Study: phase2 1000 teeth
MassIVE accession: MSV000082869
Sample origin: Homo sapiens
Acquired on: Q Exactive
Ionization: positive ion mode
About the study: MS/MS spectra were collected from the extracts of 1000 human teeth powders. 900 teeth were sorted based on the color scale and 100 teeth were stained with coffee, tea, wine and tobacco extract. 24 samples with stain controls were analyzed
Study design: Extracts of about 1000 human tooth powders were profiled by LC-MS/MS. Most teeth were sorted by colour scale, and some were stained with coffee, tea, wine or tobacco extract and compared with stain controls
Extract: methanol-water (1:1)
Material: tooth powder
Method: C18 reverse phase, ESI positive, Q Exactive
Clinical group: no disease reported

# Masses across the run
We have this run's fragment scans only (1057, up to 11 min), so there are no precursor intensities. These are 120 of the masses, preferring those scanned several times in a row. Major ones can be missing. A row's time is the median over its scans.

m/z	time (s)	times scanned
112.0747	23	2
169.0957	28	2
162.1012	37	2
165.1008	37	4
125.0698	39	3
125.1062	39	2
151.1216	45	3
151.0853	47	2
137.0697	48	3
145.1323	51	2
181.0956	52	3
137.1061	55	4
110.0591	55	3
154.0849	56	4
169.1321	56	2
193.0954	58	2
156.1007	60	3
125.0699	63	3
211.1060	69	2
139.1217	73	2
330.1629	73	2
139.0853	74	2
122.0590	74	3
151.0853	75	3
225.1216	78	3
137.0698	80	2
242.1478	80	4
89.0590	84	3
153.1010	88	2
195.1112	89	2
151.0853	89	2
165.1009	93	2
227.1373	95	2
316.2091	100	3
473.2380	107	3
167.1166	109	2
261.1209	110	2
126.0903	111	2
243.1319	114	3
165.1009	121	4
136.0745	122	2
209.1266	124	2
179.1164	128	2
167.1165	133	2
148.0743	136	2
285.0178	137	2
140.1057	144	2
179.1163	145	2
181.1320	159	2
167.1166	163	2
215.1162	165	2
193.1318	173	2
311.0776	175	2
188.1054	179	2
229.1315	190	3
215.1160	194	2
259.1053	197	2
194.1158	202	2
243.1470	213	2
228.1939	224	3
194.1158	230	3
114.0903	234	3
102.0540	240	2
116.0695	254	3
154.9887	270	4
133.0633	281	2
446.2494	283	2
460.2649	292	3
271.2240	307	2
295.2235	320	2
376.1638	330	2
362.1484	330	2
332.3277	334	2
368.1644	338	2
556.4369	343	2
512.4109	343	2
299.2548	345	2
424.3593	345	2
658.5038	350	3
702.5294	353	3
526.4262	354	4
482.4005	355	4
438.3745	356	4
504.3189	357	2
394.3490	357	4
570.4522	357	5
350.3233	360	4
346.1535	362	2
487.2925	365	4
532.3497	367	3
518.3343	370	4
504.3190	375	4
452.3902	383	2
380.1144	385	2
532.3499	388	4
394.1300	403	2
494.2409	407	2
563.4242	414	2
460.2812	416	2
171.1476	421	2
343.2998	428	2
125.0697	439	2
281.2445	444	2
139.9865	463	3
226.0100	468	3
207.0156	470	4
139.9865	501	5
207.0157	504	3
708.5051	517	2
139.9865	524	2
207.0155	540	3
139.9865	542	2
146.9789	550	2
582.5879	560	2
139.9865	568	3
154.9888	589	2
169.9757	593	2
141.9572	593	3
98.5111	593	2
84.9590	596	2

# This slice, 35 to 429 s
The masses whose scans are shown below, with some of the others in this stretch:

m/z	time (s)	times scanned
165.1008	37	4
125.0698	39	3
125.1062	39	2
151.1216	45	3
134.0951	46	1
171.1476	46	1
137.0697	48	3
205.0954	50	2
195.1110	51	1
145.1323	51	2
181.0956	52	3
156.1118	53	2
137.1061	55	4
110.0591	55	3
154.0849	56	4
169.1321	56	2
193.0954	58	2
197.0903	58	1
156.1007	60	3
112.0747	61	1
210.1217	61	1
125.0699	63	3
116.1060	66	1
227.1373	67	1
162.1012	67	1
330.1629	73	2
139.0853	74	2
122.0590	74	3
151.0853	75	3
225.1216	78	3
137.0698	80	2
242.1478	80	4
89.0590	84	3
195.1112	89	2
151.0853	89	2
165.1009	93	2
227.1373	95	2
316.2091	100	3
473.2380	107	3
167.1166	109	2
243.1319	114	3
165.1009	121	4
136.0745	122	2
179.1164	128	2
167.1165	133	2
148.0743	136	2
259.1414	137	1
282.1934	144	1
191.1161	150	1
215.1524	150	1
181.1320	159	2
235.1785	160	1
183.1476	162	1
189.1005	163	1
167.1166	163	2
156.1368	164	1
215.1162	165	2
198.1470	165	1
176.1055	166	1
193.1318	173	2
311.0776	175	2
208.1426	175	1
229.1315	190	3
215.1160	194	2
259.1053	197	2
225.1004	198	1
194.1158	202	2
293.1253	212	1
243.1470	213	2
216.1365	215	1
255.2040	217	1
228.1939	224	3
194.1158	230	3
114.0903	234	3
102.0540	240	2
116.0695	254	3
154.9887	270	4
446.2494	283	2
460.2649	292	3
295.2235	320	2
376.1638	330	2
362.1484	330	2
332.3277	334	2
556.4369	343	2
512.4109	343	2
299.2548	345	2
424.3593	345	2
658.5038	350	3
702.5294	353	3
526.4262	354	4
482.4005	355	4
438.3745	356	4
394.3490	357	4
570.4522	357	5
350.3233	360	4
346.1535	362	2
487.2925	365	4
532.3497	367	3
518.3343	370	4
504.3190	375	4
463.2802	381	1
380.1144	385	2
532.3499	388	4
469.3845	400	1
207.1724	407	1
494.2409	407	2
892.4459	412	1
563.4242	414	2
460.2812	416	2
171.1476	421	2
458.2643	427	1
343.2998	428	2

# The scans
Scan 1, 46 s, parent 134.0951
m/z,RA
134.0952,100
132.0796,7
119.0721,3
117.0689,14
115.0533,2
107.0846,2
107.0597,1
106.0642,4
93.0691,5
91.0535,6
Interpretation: Composition C9H12N+; not identified further.
Fragment ions:
134.0952 = C9H12N+ precursor
117.0689 = C9H9+ loss of NH3
107.0846 = C8H11+ loss of HCN
106.0642 = C7H8N+ loss of C2H4
93.0691 = C7H9+ loss of C2H3N
91.0535 = C7H7+ loss of C2H5N

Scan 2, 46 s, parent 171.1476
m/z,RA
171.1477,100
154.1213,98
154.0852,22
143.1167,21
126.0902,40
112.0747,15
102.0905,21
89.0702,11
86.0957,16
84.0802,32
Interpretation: Likely formula C9H18N2O ([M+H]+, ion C9H19N2O+). Likely class: Carboximidic acids and derivatives.
Fragment ions:
171.1477 = C9H19N2O+ precursor
154.1213 = C9H16NO+ loss of NH3
143.1167 = C7H15N2O+ loss of C2H4
126.0902 = C7H12NO+ loss of C2H7N
112.0747 = C6H10NO+ loss of C3H9N
102.0905 = C5H12NO+ loss of C4H7N
89.0702 = C3H9N2O+ loss of C6H10
86.0957 = C5H12N+ loss of C4H7NO
84.0802 = C5H10N+ loss of C4H9NO
Structure candidates for C9H18N2O [M+H]+, most likely first:
0.09 N-(4-aminobutyl)-3-methylbut-2-enamide, CC(C)=CC(=O)NCCCCN
0.07 N-(5-aminopentyl)but-2-enamide, CC=CC(=O)NCCCCCN (in silico)
0.04 N-(5-aminopentyl)cyclopropanecarboxamide, NCCCCCNC(=O)C1CC1
0.03 N-(4-aminobutyl)cyclobutanecarboxamide, NCCCCNC(=O)C1CCC1
0.77 other

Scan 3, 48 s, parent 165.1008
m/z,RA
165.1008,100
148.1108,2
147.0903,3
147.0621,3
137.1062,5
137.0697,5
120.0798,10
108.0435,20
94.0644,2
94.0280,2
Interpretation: Composition C9H13N2O+; not identified further.
Fragment ions:
165.1008 = C9H13N2O+ precursor
147.0903 = C9H11N2+ loss of H2O
137.1062 = C8H13N2+ loss of CO
137.0697 = C7H9N2O+ loss of C2H4
120.0798 = C8H10N+ loss of CH3NO
108.0435 = C6H6NO+ loss of C3H7N
94.0644 = C6H8N+ loss of C3H5NO
94.0280 = C5H4NO+ loss of C4H9N

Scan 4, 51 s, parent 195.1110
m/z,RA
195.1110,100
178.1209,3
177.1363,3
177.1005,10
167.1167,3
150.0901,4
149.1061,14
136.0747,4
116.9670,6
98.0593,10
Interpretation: Best ion formula, uncertain: C10H15N2O2+.
Fragment ions:
195.1110 = C10H15N2O2+ precursor
177.1005 = C10H13N2O+ loss of H2O
167.1167 = C9H15N2O+ loss of CO
150.0901 = C9H12NO+ loss of CH3NO
149.1061 = C9H13N2+ loss of CH2O2
136.0747 = C8H10NO+ loss of C2H5NO
98.0593 = C5H8NO+ loss of C5H7NO

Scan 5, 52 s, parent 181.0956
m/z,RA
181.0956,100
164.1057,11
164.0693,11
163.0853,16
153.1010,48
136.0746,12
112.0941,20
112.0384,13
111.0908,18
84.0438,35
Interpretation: Composition C9H13N2O2+; not identified further.
Fragment ions:
181.0956 = C9H13N2O2+ precursor
164.0693 = C9H10NO2+ loss of NH3
163.0853 = C9H11N2O+ loss of H2O
153.1010 = C8H13N2O+ loss of CO
136.0746 = C8H10NO+ loss of CH3NO
112.0384 = C5H6NO2+ loss of C4H7N
111.0908 = C6H11N2+ loss of C3H2O2
84.0438 = C4H6NO+ loss of C5H7NO

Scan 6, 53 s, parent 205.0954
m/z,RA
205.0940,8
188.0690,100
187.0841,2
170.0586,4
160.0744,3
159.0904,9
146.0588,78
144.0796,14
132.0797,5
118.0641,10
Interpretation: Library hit: Tryptophan; C11H12N2O2; [M+H]+; NC(Cc1c[nH]c2ccccc12)C(=O)O. The isomer O=C(O)CNCc1c[nH]c2ccccc12 fits about as well.
Fragment ions:
205.0940 = C11H13N2O2+ precursor
188.0690 = C11H10NO2+ loss of NH3
170.0586 = C11H8NO+ loss of H2O + NH3
160.0744 = C10H10NO+ loss of CH3NO
159.0904 = C10H11N2+ loss of CH2O2
146.0588 = C9H8NO+ loss of C2H5NO
144.0796 = C10H10N+ loss of CH3NO2
132.0797 = C9H10N+ loss of C2H3NO2
118.0641 = C8H8N+ loss of C3H5NO2

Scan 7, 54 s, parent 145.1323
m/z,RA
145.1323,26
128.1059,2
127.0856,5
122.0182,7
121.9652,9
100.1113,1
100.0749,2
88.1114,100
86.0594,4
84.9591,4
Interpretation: Likely formula C7H16N2O ([M+H]+, ion C7H17N2O+). Likely class: Carboxylic acids and derivatives.
Fragment ions:
145.1323 = C7H17N2O+ precursor
88.1114 = C5H14N+ loss of C2H3NO
86.0594 = C4H8NO+ loss of C3H9N
Structure candidates for C7H16N2O [M+H]+, most likely first:
0.04 2-amino-N-(3-methylbutyl)acetamide, CC(C)CCNC(=O)CN (in silico)
0.04 2-amino-N-(2-methylbutyl)acetamide, CCC(C)CNC(=O)CN (in silico)
0.03 2-amino-N-pentylacetamide, CCCCCNC(=O)CN (in silico)
0.89 other

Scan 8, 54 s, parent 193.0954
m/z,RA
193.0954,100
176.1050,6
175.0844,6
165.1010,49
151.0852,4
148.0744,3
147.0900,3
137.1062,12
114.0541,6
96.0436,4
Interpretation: Composition C10H13N2O2+; not identified further.
Fragment ions:
193.0954 = C10H13N2O2+ precursor
175.0844 = C10H11N2O+ loss of H2O
165.1010 = C9H13N2O+ loss of CO
151.0852 = C8H11N2O+ loss of C2H2O
148.0744 = C9H10NO+ loss of CH3NO
147.0900 = C9H11N2+ loss of CH2O2
137.1062 = C8H13N2+ loss of C2O2
114.0541 = C5H8NO2+ loss of C5H5N
96.0436 = C5H6NO+ loss of C5H7NO

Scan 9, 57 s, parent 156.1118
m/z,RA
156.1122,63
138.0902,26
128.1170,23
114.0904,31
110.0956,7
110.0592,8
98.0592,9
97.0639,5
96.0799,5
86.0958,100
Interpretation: Likely formula C7H13N3O ([M+H]+, ion C7H14N3O+).
Fragment ions:
156.1122 = C7H14N3O+ precursor
128.1170 = C6H14N3+ loss of CO
114.0904 = C6H12NO+ loss of CH2N2
110.0592 = C6H8NO+ loss of CH6N2
98.0592 = C5H8NO+ loss of C2H6N2
97.0639 = C6H9O+ loss of CH5N3
96.0799 = C6H10N+ loss of CH4N2O
86.0958 = C5H12N+ loss of C2H2N2O
Structure candidates for C7H13N3O [M+H]+, most likely first:
0.23 2-amino-4-(2-methylpropyl)-1,4-dihydroimidazol-5-one, CC(C)CC1N=C(N)NC1=O
0.08 2-amino-4-butyl-1,4-dihydroimidazol-5-one, CCCCC1N=C(N)NC1=O
0.04 4-imino-5-(2-methylpropyl)imidazolidin-2-one, CC(C)CC1NC(=O)NC1=N
0.65 other

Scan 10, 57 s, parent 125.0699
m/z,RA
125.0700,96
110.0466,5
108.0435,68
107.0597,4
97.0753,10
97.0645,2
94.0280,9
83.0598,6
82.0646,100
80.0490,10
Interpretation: Composition C6H9N2O+; not identified further.
Fragment ions:
125.0700 = C6H9N2O+ precursor
108.0435 = C6H6NO+ loss of NH3
97.0753 = C5H9N2+ loss of CO
94.0280 = C5H4NO+ loss of CH5N
83.0598 = C4H7N2+ loss of C2H2O
82.0646 = C5H8N+ loss of HNCO
80.0490 = C5H6N+ loss of CH3NO

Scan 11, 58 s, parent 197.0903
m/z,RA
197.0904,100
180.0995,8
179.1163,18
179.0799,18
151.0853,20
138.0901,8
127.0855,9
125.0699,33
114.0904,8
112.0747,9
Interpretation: Composition C9H13N2O3+; not identified further.
Fragment ions:
197.0904 = C9H13N2O3+ precursor
179.0799 = C9H11N2O2+ loss of H2O
151.0853 = C8H11N2O+ loss of CH2O2
138.0901 = C8H12NO+ loss of CHNO2
127.0855 = C6H11N2O+ loss of C3H2O2
125.0699 = C6H9N2O+ loss of C3H4O2
114.0904 = C6H12NO+ loss of C3HNO2
112.0747 = C6H10NO+ loss of C3H3NO2

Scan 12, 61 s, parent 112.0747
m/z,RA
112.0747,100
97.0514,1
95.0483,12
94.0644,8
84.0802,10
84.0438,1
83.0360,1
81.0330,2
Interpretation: Composition C6H10NO+; not identified further.
Fragment ions:
112.0747 = C6H10NO+ precursor
95.0483 = C6H7O+ loss of NH3
94.0644 = C6H8N+ loss of H2O
84.0802 = C5H10N+ loss of CO
84.0438 = C4H6NO+ loss of C2H4
81.0330 = C5H5O+ loss of CH5N

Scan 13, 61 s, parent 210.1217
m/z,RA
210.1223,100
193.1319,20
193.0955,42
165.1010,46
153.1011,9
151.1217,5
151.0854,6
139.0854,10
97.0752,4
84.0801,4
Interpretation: Composition C10H16N3O2+; not identified further.
Fragment ions:
210.1223 = C10H16N3O2+ precursor
193.0955 = C10H13N2O2+ loss of NH3
165.1010 = C9H13N2O+ loss of CH3NO
153.1011 = C8H13N2O+ loss of C2H3NO
151.1217 = C9H15N2+ loss of CHNO2
151.0854 = C8H11N2O+ loss of C2H5NO
139.0854 = C7H11N2O+ loss of C3H5NO
97.0752 = C5H9N2+
84.0801 = C5H10N+

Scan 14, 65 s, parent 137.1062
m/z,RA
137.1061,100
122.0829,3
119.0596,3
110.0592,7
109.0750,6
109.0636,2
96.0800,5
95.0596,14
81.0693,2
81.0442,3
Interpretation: Composition C8H13N2+; not identified further.
Fragment ions:
137.1061 = C8H13N2+ precursor
122.0829 = C7H10N2+•
109.0750 = C6H9N2+ loss of C2H4
96.0800 = C6H10N+ loss of C2H3N
95.0596 = C5H7N2+ loss of C3H6
81.0693 = C6H9+ loss of C2H4N2
81.0442 = C4H5N2+ loss of C4H8

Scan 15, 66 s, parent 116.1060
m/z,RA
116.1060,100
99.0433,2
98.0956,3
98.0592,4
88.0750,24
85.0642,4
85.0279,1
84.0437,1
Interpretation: Composition C6H14NO+; not identified further.
Fragment ions:
116.1060 = C6H14NO+ precursor
98.0956 = C6H12N+ loss of H2O
88.0750 = C4H10NO+ loss of C2H4
85.0642 = C5H9O+ loss of CH5N

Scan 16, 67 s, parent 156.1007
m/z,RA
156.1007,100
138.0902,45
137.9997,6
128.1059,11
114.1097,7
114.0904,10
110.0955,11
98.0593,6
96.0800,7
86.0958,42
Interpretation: Likely formula C8H13NO2 ([M+H]+, ion C8H14NO2+).
Fragment ions:
156.1007 = C8H14NO2+ precursor
138.0902 = C8H12NO+ loss of H2O
128.1059 = C7H14NO+ loss of CO
114.0904 = C6H12NO+ loss of C2H2O
110.0955 = C7H12N+ loss of CH2O2
98.0593 = C5H8NO+ loss of C3H6O
96.0800 = C6H10N+ loss of C2H4O2
86.0958 = C5H12N+ loss of C3H2O2

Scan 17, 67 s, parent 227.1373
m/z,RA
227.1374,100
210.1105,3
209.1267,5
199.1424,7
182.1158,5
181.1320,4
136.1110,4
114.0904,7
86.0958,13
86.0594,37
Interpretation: [M+H]+ of C11H18N2O3. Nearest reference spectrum cyclo(L-Leu-L-4-Hyp), CC(C)CC1NC(=O)C2CC(O)CN2C1=O; the fit is partial, so an isomer is as likely.
Fragment ions:
227.1374 = C11H19N2O3+ precursor
210.1105 = C11H16NO3+ loss of NH3
199.1424 = C10H19N2O2+ loss of CO
182.1158 = C10H16NO2+ loss of CH3NO
181.1320 = C10H17N2O+ loss of CH2O2
136.1110 = C9H14N+ loss of C2H5NO3
114.0904 = C6H12NO+
86.0958 = C5H12N+
86.0594 = C4H8NO+

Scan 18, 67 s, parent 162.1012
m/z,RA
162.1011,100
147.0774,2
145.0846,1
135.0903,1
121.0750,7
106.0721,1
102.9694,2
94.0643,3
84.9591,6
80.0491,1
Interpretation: Composition C9H12N3+; not identified further.
Fragment ions:
162.1011 = C9H12N3+ precursor
147.0774 = C8H9N3+•
135.0903 = C8H11N2+ loss of HCN
121.0750 = C7H9N2+ loss of C2H3N
94.0643 = C6H8N+ loss of C3H4N2
80.0491 = C5H6N+ loss of C4H6N2

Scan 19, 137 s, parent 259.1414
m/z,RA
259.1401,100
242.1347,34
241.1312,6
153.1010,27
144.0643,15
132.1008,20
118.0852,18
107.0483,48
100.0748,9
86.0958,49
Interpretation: Precursor loses H2O to 241.1312. Small ions: 153.1010 C8H13N2O+, 132.1008 C6H14NO2+, 118.0852 C5H12NO2+, 107.0483 C7H7O+, 100.0748 C5H10NO+, 86.0958 C5H12N+.

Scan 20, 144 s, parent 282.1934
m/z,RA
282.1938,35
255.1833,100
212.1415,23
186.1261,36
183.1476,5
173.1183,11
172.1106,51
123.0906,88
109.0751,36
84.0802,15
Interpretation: Composition C18H24N3+; not identified further.
Fragment ions:
282.1938 = C18H24N3+ precursor
255.1833 = C17H23N2+ loss of HCN
212.1415 = C15H18N+ loss of C3H6N2
186.1261 = C13H16N+ loss of C5H8N2
173.1183 = C12H15N+•
172.1106 = C12H14N+
123.0906 = C7H11N2+
109.0751 = C6H9N2+
84.0802 = C5H10N+

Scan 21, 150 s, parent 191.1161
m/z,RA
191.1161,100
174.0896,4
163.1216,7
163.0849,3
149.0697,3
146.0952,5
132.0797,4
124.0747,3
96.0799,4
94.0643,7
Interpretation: Composition C11H15N2O+; not identified further.
Fragment ions:
191.1161 = C11H15N2O+ precursor
174.0896 = C11H12NO+ loss of NH3
163.1216 = C10H15N2+ loss of CO
163.0849 = C9H11N2O+ loss of C2H4
149.0697 = C8H9N2O+ loss of C3H6
146.0952 = C10H12N+ loss of CH3NO
132.0797 = C9H10N+ loss of C2H5NO
124.0747 = C7H10NO+ loss of C4H5N
96.0799 = C6H10N+ loss of C5H5NO
94.0643 = C6H8N+ loss of C5H7NO

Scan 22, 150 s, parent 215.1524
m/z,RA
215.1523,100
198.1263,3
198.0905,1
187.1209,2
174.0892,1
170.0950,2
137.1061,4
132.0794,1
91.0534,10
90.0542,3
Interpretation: Likely formula C14H18N2 ([M+H]+, ion C14H19N2+).
Fragment ions:
215.1523 = C14H19N2+ precursor
198.1263 = C14H16N+ loss of NH3
187.1209 = C12H15N2+ loss of C2H4
170.0950 = C12H12N+ loss of C2H7N
137.1061 = C8H13N2+ loss of C6H6
132.0794 = C9H10N+ loss of C5H9N
91.0534 = C7H7+
Structure candidates for C14H20N2O [M+H-H2O]+, most likely first:
0.14 Cc1cccc(C)c1NC(=O)C1CCCCN1
0.86 other

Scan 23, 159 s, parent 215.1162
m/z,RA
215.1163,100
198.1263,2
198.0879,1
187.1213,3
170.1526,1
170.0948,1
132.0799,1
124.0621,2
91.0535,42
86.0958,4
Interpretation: Likely formula C13H14N2O ([M+H]+, ion C13H15N2O+).
Fragment ions:
215.1163 = C13H15N2O+ precursor
187.1213 = C12H15N2+ loss of CO
91.0535 = C7H7+

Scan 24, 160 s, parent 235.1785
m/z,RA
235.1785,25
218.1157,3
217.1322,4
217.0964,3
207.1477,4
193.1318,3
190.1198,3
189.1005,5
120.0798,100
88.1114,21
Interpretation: Likely formula C14H22N2O ([M+H]+, ion C14H23N2O+).
Fragment ions:
235.1785 = C14H23N2O+ precursor
120.0798 = C8H10N+
88.1114 = C5H14N+

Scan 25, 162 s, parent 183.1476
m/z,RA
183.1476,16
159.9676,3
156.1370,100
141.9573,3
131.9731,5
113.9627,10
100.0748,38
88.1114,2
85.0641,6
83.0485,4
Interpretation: Likely formula C10H18N2O ([M+H]+, ion C10H19N2O+).
Fragment ions:
183.1476 = C10H19N2O+ precursor
156.1370 = C9H18NO+ loss of HCN
100.0748 = C5H10NO+ loss of C5H9N
85.0641 = C5H9O+ loss of C5H10N2
83.0485 = C5H7O+

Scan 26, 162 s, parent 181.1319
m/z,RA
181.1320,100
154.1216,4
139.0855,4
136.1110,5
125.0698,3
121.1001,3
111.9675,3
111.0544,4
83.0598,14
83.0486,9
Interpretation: Composition C10H17N2O+; not identified further.
Fragment ions:
181.1320 = C10H17N2O+ precursor
154.1216 = C9H16NO+ loss of HCN
139.0855 = C7H11N2O+ loss of C3H6
136.1110 = C9H14N+ loss of CH3NO
125.0698 = C6H9N2O+ loss of C4H8
121.1001 = C9H13+ loss of CH4N2O
111.0544 = C5H7N2O+ loss of C5H10
83.0598 = C4H7N2+ loss of C6H10O
83.0486 = C5H7O+ loss of C5H10N2

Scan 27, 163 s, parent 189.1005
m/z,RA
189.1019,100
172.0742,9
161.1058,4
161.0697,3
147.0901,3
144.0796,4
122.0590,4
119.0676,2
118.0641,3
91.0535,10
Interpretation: Composition C11H13N2O+; not identified further.
Fragment ions:
189.1019 = C11H13N2O+ precursor
172.0742 = C11H10NO+ loss of NH3
161.1058 = C10H13N2+ loss of CO
161.0697 = C9H9N2O+ loss of C2H4
147.0901 = C9H11N2+ loss of C2H2O
144.0796 = C10H10N+ loss of CH3NO
122.0590 = C7H8NO+ loss of C4H5N
118.0641 = C8H8N+ loss of C3H5NO
91.0535 = C7H7+ loss of C4H6N2O

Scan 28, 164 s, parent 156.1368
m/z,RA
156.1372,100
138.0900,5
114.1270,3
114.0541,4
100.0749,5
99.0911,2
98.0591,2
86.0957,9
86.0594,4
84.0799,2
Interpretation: Composition C9H18NO+; not identified further.
Fragment ions:
156.1372 = C9H18NO+ precursor
114.1270 = C7H16N+ loss of C2H2O
100.0749 = C5H10NO+ loss of C4H8
98.0591 = C5H8NO+ loss of C4H10
86.0957 = C5H12N+ loss of C4H6O
86.0594 = C4H8NO+ loss of C5H10
84.0799 = C5H10N+ loss of C4H8O

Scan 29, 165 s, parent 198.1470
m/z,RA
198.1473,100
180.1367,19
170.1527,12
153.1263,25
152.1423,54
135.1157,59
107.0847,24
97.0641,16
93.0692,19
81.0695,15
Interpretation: Composition C11H20NO2+; not identified further.
Fragment ions:
198.1473 = C11H20NO2+ precursor
180.1367 = C11H18NO+ loss of H2O
170.1527 = C10H20NO+ loss of CO
153.1263 = C10H17O+ loss of CH3NO
152.1423 = C10H18N+ loss of CH2O2
135.1157 = C10H15+ loss of CH5NO2
107.0847 = C8H11+ loss of C3H9NO2
97.0641 = C6H9O+
93.0692 = C7H9+
81.0695 = C6H9+

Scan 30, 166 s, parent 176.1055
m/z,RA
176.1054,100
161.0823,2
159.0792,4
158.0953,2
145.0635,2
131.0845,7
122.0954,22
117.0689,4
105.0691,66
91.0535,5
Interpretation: Level 2: C3 1 N-Acyl 2-phenylethylamine | C11H13NO | [M+H]+ | c1ccccc1CCNC(=O)C=C.
Fragment ions:
176.1054 = C11H14NO+ precursor
159.0792 = C11H11O+ loss of NH3
158.0953 = C11H12N+ loss of H2O
145.0635 = C10H9O+ loss of CH5N
131.0845 = C10H11+ loss of CH3NO
122.0954 = C8H12N+ (piece *NCCc1ccccc1)
117.0689 = C9H9+ loss of C2H5NO
105.0691 = C8H9+ (piece *CCc1ccccc1)
91.0535 = C7H7+ benzyl/tropylium

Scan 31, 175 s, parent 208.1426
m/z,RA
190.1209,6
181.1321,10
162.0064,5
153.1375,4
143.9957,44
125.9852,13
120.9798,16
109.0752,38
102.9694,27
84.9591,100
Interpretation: Best ion formula, uncertain: C11H18N3O+. A better scan would help confirm this. Much of the strong signal is not assigned to this ion.

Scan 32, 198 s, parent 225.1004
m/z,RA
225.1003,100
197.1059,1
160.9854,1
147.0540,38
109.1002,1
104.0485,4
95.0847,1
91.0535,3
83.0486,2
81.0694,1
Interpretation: Composition C14H13N2O+; not identified further.
Fragment ions:
225.1003 = C14H13N2O+ precursor
147.0540 = C8H7N2O+ loss of C6H6
104.0485 = C7H6N+
91.0535 = C7H7+
83.0486 = C5H7O+

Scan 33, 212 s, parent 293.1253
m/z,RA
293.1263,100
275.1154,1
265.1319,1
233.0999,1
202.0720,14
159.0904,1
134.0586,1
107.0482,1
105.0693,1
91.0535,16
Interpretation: Likely formula C18H16N2O2 ([M+H]+, ion C18H17N2O2+).
Fragment ions:
293.1263 = C18H17N2O2+ precursor
275.1154 = C18H15N2O+ loss of H2O
265.1319 = C17H17N2O+ loss of CO
202.0720 = C11H10N2O2+•
159.0904 = C10H11N2+
134.0586 = C8H8NO+
107.0482 = C7H7O+
105.0693 = C8H9+
91.0535 = C7H7+

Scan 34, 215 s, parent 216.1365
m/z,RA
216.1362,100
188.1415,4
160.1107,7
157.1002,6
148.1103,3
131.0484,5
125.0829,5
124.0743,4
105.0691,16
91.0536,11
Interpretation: Likely formula C14H17NO ([M+H]+, ion C14H18NO+).
Fragment ions:
216.1362 = C14H18NO+ precursor
188.1415 = C13H18N+ loss of CO
160.1107 = C11H14N+ loss of C3H4O
157.1002 = C12H13+ loss of C2H5NO
148.1103 = C10H14N+ loss of C4H4O
131.0484 = C9H7O+ loss of C5H11N
124.0743 = C7H10NO+ loss of C7H8
105.0691 = C8H9+
91.0536 = C7H7+

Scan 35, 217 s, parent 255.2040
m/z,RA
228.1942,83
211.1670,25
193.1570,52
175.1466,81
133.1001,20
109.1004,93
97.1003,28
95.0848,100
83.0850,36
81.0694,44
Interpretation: Composition C14H27N2O2+; not identified further.
Fragment ions:
228.1942 = C13H26NO2+ loss of HCN
211.1670 = C13H23O2+ loss of CH4N2
193.1570 = C13H21O+ loss of CH6N2O
175.1466 = C13H19+
133.1001 = C10H13+
109.1004 = C8H13+
97.1003 = C7H13+
95.0848 = C7H11+
83.0850 = C6H11+
81.0694 = C6H9+

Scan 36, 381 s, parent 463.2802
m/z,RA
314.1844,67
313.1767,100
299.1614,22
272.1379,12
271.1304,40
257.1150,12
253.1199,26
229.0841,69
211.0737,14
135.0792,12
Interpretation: Composition C30H39O4+; not identified further.
Fragment ions:
314.1844 = C20H26O3+•
313.1767 = C20H25O3+
299.1614 = C19H23O3+
272.1379 = C17H20O3+•
271.1304 = C17H19O3+
257.1150 = C16H17O3+
253.1199 = C17H17O2+
229.0841 = C14H13O3+
211.0737 = C14H11O2+
135.0792 = C9H11O+

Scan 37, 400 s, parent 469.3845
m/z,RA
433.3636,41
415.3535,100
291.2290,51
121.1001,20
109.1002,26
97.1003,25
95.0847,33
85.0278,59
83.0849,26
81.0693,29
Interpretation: Best ion formula, uncertain: C28H53O5+.
Fragment ions:
433.3636 = C28H49O3+ loss of 2 H2O
415.3535 = C28H47O2+ loss of 3 H2O
121.1001 = C9H13+
109.1002 = C8H13+
97.1003 = C7H13+
95.0847 = C7H11+
85.0278 = C4H5O2+
83.0849 = C6H11+
81.0693 = C6H9+

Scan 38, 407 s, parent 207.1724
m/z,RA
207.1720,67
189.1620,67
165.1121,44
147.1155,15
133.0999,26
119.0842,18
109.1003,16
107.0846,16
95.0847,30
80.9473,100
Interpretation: Composition C14H23O+; not identified further.
Fragment ions:
207.1720 = C14H23O+ precursor
189.1620 = C14H21+ loss of H2O
147.1155 = C11H15+ loss of C3H8O
133.0999 = C10H13+ loss of C4H10O
119.0842 = C9H11+ loss of C5H12O
109.1003 = C8H13+ loss of C6H10O
107.0846 = C8H11+
95.0847 = C7H11+

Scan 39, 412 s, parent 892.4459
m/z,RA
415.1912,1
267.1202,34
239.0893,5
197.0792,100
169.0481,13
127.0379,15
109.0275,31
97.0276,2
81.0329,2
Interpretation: Likely formula C42H66O19 ([M+NH4]+, ion C42H70NO19+). Likely class: Organooxygen compounds.
Fragment ions:
267.1202 = C14H19O5+
239.0893 = C12H15O5+
197.0792 = C10H13O4+
169.0481 = C8H9O4+
127.0379 = C6H7O3+
109.0275 = C6H5O2+
Structure candidates for C42H66O19 [M+NH4]+, most likely first:
0.19 CC(=O)OC1C(OC(=O)C(C)C)C(COC(=O)C(C)C)OC1(COC(=O)C(C)C)OC1OC(COC(=O)C(C)C)C(OC(=O)C(C)C)C(OC(=O)C(C)C)C1OC(=O)C(C)C
0.05 CC(=O)OCC1OC(OC2OC(COC(=O)C(C)C)C(OC(=O)C(C)C)C(OC(=O)C(C)C)C2OC(=O)C(C)C)C(OC(=O)C(C)C)C(OC(=O)C(C)C)C1OC(=O)C(C)C
0.04 CC(=O)OC1C(COC(=O)C(C)C)OC(OC2OC(COC(=O)C(C)C)C(OC(=O)C(C)C)C(OC(=O)C(C)C)C2OC(=O)C(C)C)C(OC(=O)C(C)C)C1OC(=O)C(C)C
0.72 other

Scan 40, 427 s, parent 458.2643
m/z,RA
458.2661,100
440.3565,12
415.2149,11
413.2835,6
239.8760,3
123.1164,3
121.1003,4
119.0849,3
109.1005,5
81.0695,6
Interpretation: Small ions: 121.1003 C9H13+, 119.0849 C9H11+, 109.1005 C8H13+, 81.0695 C6H9+.

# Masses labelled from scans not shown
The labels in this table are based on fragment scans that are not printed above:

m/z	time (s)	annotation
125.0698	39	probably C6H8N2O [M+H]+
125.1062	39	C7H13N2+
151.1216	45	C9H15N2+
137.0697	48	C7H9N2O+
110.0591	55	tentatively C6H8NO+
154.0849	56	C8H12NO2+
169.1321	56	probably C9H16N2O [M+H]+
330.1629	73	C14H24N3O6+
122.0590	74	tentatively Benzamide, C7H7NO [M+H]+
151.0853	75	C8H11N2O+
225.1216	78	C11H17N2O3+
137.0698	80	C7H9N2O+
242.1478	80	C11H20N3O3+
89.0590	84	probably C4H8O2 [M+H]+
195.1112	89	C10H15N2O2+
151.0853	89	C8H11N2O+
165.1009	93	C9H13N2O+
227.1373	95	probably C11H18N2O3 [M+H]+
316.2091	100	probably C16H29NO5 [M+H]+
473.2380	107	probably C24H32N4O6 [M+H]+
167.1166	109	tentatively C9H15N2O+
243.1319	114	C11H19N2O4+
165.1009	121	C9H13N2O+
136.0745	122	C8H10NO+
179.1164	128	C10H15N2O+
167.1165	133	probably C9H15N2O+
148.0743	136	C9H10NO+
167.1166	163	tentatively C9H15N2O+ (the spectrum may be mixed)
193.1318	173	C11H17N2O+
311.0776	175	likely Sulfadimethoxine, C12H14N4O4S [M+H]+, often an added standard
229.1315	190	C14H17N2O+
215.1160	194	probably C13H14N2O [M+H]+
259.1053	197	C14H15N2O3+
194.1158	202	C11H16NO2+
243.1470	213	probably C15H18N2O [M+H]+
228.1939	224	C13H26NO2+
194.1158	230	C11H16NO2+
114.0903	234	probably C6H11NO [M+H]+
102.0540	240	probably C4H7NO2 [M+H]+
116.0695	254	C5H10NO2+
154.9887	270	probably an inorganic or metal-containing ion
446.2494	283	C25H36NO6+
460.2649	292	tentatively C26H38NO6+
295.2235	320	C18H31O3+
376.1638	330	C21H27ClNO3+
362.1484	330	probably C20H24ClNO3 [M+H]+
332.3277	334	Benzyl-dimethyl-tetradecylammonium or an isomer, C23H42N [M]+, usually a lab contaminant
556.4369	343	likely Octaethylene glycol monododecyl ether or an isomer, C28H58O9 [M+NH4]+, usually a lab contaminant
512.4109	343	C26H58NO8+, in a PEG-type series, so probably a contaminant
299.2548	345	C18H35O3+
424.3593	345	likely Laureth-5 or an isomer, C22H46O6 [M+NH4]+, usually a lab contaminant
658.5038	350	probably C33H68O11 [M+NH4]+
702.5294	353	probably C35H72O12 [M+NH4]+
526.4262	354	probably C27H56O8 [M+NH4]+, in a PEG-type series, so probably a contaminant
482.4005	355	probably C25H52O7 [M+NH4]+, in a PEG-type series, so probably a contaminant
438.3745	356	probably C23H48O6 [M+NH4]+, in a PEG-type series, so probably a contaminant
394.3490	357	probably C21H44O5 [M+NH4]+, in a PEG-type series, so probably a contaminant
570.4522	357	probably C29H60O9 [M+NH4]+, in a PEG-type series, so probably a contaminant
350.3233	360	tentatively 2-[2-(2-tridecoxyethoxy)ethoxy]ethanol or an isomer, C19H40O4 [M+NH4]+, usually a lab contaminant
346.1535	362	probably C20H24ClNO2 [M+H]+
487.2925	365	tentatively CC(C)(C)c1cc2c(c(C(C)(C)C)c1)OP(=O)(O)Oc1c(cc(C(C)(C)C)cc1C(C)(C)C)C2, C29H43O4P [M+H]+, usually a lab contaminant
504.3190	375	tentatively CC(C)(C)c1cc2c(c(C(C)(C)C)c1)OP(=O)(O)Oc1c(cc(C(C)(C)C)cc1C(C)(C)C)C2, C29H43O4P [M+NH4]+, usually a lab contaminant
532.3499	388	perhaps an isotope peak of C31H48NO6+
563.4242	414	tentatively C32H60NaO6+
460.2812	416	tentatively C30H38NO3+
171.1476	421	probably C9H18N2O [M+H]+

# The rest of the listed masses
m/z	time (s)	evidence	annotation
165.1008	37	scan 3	C9H13N2O+
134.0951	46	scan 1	C9H12N+
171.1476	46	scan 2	probably C9H18N2O [M+H]+
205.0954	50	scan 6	putatively Tryptophan or an isomer, C11H12N2O2 [M+H]+
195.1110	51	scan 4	tentatively C10H15N2O2+
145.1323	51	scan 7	probably C7H16N2O [M+H]+
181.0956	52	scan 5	C9H13N2O2+
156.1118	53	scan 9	probably C7H13N3O [M+H]+
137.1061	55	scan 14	C8H13N2+
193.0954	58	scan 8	C10H13N2O2+
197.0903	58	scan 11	C9H13N2O3+
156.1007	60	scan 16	probably C8H13NO2 [M+H]+
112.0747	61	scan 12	C6H10NO+
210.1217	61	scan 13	C10H16N3O2+
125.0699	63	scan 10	C6H9N2O+
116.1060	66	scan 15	C6H14NO+
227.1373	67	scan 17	tentatively cyclo(L-Leu-L-4-Hyp) or an isomer, C11H18N2O3 [M+H]+
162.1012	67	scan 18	C9H12N3+
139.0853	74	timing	probably [M+NH4]+ of the molecule that gives 122.0590 (tentatively Benzamide)
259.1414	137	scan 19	unknown
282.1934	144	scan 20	C18H24N3+
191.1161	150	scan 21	C11H15N2O+
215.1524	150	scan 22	probably C14H18N2 [M+H]+
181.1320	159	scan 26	C10H17N2O+
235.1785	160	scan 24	probably C14H22N2O [M+H]+
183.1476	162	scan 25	probably C10H18N2O [M+H]+
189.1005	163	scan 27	C11H13N2O+
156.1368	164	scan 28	C9H18NO+
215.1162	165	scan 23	probably C13H14N2O [M+H]+
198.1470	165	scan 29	C11H20NO2+
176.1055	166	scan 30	putatively C3 1 N-Acyl 2-phenylethylamine, C11H13NO [M+H]+
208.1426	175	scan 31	tentatively C11H18N3O+ (the spectrum may be mixed)
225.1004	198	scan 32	C14H13N2O+
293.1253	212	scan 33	probably C18H16N2O2 [M+H]+
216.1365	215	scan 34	probably C14H17NO [M+H]+
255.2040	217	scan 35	C14H27N2O2+
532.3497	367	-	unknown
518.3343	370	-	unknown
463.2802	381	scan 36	C30H39O4+
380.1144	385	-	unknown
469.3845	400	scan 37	tentatively C28H53O5+
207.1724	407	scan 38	C14H23O+
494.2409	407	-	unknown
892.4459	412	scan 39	probably C42H66O19 [M+NH4]+
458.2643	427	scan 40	unknown
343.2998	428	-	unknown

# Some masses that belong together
- At 74 s, 2 masses probably come from one molecule, tentatively Benzamide (C7H7NO): 122.0590 [M+H]+ and 139.0853 [M+NH4]+.